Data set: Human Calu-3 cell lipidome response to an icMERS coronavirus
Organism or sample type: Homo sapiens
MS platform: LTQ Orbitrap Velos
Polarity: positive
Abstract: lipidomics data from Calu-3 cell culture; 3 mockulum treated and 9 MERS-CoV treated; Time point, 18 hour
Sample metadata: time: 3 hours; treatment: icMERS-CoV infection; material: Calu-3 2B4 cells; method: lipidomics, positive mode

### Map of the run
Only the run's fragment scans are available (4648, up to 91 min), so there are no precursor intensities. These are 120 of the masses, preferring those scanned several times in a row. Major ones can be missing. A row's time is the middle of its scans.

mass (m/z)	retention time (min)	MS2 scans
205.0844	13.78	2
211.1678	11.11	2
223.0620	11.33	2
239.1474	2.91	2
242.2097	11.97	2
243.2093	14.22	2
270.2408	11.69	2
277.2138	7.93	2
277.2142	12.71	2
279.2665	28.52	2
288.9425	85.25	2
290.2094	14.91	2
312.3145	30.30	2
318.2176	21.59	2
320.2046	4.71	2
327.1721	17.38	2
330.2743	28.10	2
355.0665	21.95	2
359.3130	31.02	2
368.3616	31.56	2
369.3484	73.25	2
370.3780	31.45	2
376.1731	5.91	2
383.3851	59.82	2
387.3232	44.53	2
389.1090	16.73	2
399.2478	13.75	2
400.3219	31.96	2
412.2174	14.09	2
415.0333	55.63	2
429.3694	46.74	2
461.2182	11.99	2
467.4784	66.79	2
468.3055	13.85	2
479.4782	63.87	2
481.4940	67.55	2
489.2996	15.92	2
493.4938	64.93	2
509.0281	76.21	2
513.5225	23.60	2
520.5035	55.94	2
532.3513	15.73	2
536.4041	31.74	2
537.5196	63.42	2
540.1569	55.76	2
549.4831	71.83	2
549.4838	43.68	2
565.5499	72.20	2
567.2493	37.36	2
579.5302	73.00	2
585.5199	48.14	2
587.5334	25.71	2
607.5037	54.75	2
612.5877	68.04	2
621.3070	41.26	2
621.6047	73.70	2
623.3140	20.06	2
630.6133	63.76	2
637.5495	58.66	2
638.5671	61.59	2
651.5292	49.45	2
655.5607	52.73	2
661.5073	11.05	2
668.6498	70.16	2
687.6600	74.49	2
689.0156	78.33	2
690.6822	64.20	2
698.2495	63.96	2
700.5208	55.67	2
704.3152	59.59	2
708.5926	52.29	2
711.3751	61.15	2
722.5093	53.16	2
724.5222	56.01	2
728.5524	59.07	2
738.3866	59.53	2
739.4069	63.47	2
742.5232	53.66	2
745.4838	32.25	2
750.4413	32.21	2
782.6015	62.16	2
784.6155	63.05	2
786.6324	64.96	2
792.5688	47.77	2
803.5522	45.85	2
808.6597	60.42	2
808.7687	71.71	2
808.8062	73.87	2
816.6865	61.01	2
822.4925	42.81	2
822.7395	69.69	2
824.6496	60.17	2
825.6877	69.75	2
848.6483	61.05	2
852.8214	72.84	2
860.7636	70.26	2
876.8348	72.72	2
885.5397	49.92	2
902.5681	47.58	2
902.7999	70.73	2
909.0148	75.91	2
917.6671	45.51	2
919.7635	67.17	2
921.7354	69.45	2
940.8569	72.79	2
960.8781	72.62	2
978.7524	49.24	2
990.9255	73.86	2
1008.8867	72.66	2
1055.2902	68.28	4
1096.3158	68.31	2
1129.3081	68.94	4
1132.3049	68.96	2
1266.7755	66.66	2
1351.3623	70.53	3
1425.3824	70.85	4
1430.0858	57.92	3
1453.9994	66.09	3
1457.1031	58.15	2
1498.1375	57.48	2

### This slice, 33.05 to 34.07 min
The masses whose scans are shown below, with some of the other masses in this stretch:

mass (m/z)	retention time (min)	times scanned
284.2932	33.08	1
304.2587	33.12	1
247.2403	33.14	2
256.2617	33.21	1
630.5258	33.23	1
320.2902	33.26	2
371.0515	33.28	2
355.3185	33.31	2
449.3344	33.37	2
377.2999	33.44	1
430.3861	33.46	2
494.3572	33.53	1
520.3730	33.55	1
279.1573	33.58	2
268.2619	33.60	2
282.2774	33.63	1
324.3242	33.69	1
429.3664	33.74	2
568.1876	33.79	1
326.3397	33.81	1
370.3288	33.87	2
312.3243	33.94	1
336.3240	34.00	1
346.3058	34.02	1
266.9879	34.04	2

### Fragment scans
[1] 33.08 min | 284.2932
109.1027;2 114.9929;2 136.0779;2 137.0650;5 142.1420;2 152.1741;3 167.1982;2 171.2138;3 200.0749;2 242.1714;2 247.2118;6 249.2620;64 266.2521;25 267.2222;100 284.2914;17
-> Ion formula C18H38NO+; adduct and structure open. A better scan would help confirm this. Some main peaks are unassigned, so the spectrum may be mixed.

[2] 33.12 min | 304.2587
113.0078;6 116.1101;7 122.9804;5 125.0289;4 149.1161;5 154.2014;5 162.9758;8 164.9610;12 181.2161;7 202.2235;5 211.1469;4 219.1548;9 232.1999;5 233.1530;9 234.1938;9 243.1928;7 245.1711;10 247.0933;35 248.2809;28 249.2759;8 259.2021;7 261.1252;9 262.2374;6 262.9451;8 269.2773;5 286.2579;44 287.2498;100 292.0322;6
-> Ion formula C18H35NNaO+; adduct and structure open. This ion alone may not settle the call. Some main peaks are unassigned, so the spectrum may be mixed.

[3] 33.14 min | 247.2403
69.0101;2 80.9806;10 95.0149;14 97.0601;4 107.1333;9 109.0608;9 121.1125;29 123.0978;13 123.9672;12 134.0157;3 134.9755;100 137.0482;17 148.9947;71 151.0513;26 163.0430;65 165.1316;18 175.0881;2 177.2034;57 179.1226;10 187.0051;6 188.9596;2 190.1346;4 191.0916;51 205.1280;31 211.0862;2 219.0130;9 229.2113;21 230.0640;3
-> Ion formula C18H31+; adduct and structure open. A better scan would help confirm this. Some main peaks are unassigned, so the spectrum may be mixed.

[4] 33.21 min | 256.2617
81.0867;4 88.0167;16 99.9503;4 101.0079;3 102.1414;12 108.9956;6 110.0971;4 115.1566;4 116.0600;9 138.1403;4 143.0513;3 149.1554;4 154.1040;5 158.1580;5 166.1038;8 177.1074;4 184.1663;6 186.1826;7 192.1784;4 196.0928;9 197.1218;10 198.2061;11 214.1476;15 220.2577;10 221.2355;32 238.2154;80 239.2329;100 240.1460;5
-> Tentative composition C16H34NO+. Some main peaks are unassigned, so the spectrum may be mixed.

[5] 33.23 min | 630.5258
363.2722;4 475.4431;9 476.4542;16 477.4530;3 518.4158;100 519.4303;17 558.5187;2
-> Reads as inorganic or metal-containing ion. A better scan would help confirm this.

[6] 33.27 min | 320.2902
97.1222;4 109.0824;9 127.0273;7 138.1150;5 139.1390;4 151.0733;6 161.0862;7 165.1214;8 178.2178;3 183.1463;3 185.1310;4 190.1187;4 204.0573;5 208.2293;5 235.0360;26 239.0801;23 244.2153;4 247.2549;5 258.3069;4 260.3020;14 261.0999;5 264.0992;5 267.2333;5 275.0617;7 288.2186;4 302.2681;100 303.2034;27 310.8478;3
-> Tentative composition C19H39NNaO+. This ion alone may not settle the call. Some main peaks are unassigned, so the spectrum may be mixed.

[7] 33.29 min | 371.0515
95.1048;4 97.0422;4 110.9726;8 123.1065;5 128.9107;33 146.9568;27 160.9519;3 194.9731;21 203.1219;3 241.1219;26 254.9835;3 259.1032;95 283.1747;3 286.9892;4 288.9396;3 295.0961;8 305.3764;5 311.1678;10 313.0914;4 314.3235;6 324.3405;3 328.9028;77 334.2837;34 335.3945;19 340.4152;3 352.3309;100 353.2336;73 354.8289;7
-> Reads as metal adduct ion. A better scan would help confirm this.

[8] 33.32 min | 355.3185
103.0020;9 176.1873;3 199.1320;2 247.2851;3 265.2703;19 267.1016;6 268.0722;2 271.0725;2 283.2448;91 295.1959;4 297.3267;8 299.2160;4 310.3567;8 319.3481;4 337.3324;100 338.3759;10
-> Ion formula C22H43O3+; adduct and structure open. A better scan would help confirm this. Some main peaks are unassigned, so the spectrum may be mixed.

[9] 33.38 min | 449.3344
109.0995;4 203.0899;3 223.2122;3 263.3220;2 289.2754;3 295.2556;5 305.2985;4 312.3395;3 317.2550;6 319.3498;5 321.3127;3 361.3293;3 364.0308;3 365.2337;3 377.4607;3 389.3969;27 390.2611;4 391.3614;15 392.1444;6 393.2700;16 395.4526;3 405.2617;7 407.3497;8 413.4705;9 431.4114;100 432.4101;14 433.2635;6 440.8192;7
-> Tentative composition C26H45N2O4+. A better scan would help confirm this. Some main peaks are unassigned, so the spectrum may be mixed.

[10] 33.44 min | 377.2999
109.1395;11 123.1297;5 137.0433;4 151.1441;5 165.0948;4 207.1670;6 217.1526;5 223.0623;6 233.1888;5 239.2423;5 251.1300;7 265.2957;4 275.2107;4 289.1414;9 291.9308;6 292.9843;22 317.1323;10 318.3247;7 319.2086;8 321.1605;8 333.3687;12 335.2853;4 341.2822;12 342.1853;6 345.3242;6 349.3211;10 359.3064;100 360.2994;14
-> Tentative composition C22H42NaO3+. This ion alone may not settle the call.

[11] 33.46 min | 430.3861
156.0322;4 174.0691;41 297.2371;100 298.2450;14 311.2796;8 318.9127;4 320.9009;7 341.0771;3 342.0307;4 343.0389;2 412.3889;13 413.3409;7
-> Ion formula C25H52NO4+; adduct and structure open. A better scan would help confirm this. Some main peaks are unassigned, so the spectrum may be mixed.

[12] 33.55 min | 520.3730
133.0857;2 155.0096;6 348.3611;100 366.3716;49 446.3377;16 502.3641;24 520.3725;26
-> Probably LPC O-19:2, C27H54NO6P, as [M+H]+.
Fragment ions: m/z 155.0096 C3H8O5P+; m/z 348.3611 C24H46N+; m/z 366.3716 C24H48NO+; m/z 446.3377 C24H49NO4P+ (loss of C3H6O2); m/z 502.3641 C27H53NO5P+ (loss of H2O); m/z 520.3725 C27H55NO6P+ precursor

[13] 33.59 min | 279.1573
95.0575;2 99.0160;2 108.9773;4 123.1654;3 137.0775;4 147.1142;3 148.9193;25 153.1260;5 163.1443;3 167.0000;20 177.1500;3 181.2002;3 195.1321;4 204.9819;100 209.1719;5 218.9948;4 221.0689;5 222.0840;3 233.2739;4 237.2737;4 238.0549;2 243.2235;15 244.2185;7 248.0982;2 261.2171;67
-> Ion formula C16H23O4+; adduct and structure open. A better scan would help confirm this. Some main peaks are unassigned, so the spectrum may be mixed.

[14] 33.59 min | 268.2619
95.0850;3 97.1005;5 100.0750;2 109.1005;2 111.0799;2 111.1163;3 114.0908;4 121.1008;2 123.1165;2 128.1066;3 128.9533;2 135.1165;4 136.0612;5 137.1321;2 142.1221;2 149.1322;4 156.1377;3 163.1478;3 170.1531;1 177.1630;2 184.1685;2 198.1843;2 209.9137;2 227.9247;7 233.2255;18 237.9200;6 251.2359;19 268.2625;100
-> A weak lead: FA 17:1 amide, C17H33NO, [M+H]+.
Fragment ions: m/z 95.0850 C7H11+; m/z 97.1005 C7H13+; m/z 100.0750 C5H10NO+; m/z 109.1005 C8H13+; m/z 111.0799 C7H11O+; m/z 111.1163 C8H15+; m/z 114.0908 C6H12NO+; m/z 121.1008 C9H13+; m/z 123.1165 C9H15+; m/z 128.1066 C7H14NO+; m/z 135.1165 C10H15+; m/z 137.1321 C10H17+; m/z 142.1221 C8H16NO+; m/z 156.1377 C9H18NO+; m/z 170.1531 C10H20NO+ (loss of C7H14); m/z 184.1685 C11H22NO+ (loss of C6H12); m/z 198.1843 C12H24NO+ (loss of C5H10); m/z 233.2255 C17H29+ (loss of H2O + NH3); m/z 251.2359 C17H31O+ (loss of NH3); m/z 268.2625 C17H34NO+ precursor

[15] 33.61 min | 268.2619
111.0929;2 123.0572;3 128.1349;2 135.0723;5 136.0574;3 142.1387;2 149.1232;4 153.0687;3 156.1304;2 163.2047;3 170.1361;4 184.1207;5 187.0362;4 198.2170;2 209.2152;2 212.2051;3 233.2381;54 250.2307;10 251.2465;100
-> Tentative composition C17H34NO+. A better scan would help confirm this. Some main peaks are unassigned, so the spectrum may be mixed.

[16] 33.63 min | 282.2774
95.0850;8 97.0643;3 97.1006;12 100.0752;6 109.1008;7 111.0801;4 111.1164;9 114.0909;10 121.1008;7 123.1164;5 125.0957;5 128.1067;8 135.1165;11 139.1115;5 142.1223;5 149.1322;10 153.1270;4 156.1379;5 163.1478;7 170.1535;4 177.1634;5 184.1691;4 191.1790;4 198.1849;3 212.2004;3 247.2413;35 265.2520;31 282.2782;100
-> A weak lead: FA 18:1 amide, C18H35NO, [M+H]+.
Fragment ions: m/z 95.0850 C7H11+; m/z 97.0643 C6H9O+; m/z 97.1006 C7H13+; m/z 100.0752 C5H10NO+; m/z 109.1008 C8H13+; m/z 111.0801 C7H11O+; m/z 111.1164 C8H15+; m/z 114.0909 C6H12NO+; m/z 121.1008 C9H13+; m/z 123.1164 C9H15+; m/z 125.0957 C8H13O+; m/z 128.1067 C7H14NO+; m/z 135.1165 C10H15+; m/z 139.1115 C9H15O+; m/z 142.1223 C8H16NO+; m/z 149.1322 C11H17+; m/z 153.1270 C10H17O+; m/z 156.1379 C9H18NO+; m/z 170.1535 C10H20NO+; m/z 184.1691 C11H22NO+ (loss of C7H14); m/z 198.1849 C12H24NO+ (loss of C6H12); m/z 212.2004 C13H26NO+ (loss of C5H10); m/z 247.2413 C18H31+ (loss of H2O + NH3); m/z 265.2520 C18H33O+ (loss of NH3); m/z 282.2782 C18H36NO+ precursor

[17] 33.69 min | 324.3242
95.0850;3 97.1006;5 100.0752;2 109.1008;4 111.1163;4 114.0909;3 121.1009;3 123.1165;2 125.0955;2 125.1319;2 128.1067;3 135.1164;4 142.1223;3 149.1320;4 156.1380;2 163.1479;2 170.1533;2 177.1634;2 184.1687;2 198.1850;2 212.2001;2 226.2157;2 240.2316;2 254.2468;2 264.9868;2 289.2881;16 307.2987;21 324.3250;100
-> Likely formula C21H41NO ([M+H]+, ion C21H42NO+). Likely class: Fatty Acyls.
Fragment ions: m/z 95.0850 C7H11+; m/z 97.1006 C7H13+; m/z 100.0752 C5H10NO+; m/z 109.1008 C8H13+; m/z 111.1163 C8H15+; m/z 114.0909 C6H12NO+; m/z 121.1009 C9H13+; m/z 123.1165 C9H15+; m/z 125.0955 C8H13O+; m/z 125.1319 C9H17+; m/z 128.1067 C7H14NO+; m/z 135.1164 C10H15+; m/z 142.1223 C8H16NO+; m/z 149.1320 C11H17+; m/z 156.1380 C9H18NO+; m/z 163.1479 C12H19+; m/z 170.1533 C10H20NO+; m/z 177.1634 C13H21+; m/z 184.1687 C11H22NO+; m/z 198.1850 C12H24NO+; m/z 212.2001 C13H26NO+; m/z 226.2157 C14H28NO+ (loss of C7H14); m/z 240.2316 C15H30NO+ (loss of C6H12); m/z 254.2468 C16H32NO+ (loss of C5H10); m/z 289.2881 C21H37+ (loss of H2O + NH3); m/z 307.2987 C21H39O+ (loss of NH3); m/z 324.3250 C21H42NO+ precursor

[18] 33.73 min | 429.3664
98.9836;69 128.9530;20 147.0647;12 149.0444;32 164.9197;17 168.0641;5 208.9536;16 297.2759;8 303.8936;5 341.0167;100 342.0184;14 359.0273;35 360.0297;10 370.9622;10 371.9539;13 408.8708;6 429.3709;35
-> Reads as siloxane background ion.

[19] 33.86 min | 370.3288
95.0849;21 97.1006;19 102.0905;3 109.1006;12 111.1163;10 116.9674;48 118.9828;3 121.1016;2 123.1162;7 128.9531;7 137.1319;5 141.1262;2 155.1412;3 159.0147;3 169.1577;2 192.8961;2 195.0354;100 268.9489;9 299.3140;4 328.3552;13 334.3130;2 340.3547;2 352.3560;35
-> Tentative composition C22H44NO3+. A better scan would help confirm this. Some main peaks are unassigned, so the spectrum may be mixed.

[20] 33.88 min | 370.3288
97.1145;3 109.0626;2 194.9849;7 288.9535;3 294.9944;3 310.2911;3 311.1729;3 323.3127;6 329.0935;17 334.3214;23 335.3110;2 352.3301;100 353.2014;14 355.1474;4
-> Tentative composition C22H44NO3+. A better scan would help confirm this. Some main peaks are unassigned, so the spectrum may be mixed.

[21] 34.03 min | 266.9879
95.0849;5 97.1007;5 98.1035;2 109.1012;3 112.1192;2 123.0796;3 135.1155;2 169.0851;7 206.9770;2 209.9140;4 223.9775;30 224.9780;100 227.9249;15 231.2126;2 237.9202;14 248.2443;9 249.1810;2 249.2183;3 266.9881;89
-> Reads as inorganic or metal-containing ion.

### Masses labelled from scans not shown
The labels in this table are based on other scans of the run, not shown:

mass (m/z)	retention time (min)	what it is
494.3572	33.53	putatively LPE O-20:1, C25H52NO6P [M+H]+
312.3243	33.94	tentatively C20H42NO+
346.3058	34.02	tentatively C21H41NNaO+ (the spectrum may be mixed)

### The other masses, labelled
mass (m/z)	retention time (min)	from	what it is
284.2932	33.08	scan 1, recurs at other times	probably C18H38NO+ (the spectrum may be mixed) (perhaps background, or a peak's tail)
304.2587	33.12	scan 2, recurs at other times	probably C18H35NNaO+ (the spectrum may be mixed) (perhaps background, or a peak's tail)
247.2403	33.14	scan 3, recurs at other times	probably C18H31+ (the spectrum may be mixed) (perhaps background, or a peak's tail)
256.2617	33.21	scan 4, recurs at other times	tentatively C16H34NO+ (the spectrum may be mixed) (perhaps background, or a peak's tail)
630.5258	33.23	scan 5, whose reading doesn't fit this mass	not assigned
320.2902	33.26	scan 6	tentatively C19H39NNaO+ (the spectrum may be mixed)
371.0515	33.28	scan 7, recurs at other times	probably a metal adduct ion (perhaps background, or a peak's tail)
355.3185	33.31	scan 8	probably C22H43O3+ (the spectrum may be mixed)
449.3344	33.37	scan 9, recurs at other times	tentatively C26H45N2O4+ (the spectrum may be mixed) (perhaps background, or a peak's tail)
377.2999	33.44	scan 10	tentatively C22H42NaO3+
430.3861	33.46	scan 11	probably C25H52NO4+ (the spectrum may be mixed)
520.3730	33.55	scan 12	likely LPC O-19:2, C27H54NO6P [M+H]+
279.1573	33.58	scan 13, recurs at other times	probably C16H23O4+ (the spectrum may be mixed) (perhaps background, or a peak's tail)
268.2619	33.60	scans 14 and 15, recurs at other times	tentatively FA 17:1 amide, C17H33NO [M+H]+, usually a lab contaminant (perhaps background, or a peak's tail)
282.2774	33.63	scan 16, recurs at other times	tentatively FA 18:1 amide, C18H35NO [M+H]+, usually a lab contaminant (perhaps background, or a peak's tail)
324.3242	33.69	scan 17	probably C21H41NO [M+H]+
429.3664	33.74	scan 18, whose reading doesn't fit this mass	not assigned
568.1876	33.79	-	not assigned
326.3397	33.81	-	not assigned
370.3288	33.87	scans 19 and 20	tentatively C22H44NO3+ (the spectrum may be mixed)
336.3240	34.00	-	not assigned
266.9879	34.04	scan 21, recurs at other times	probably an inorganic or metal-containing ion (perhaps background, or a peak's tail)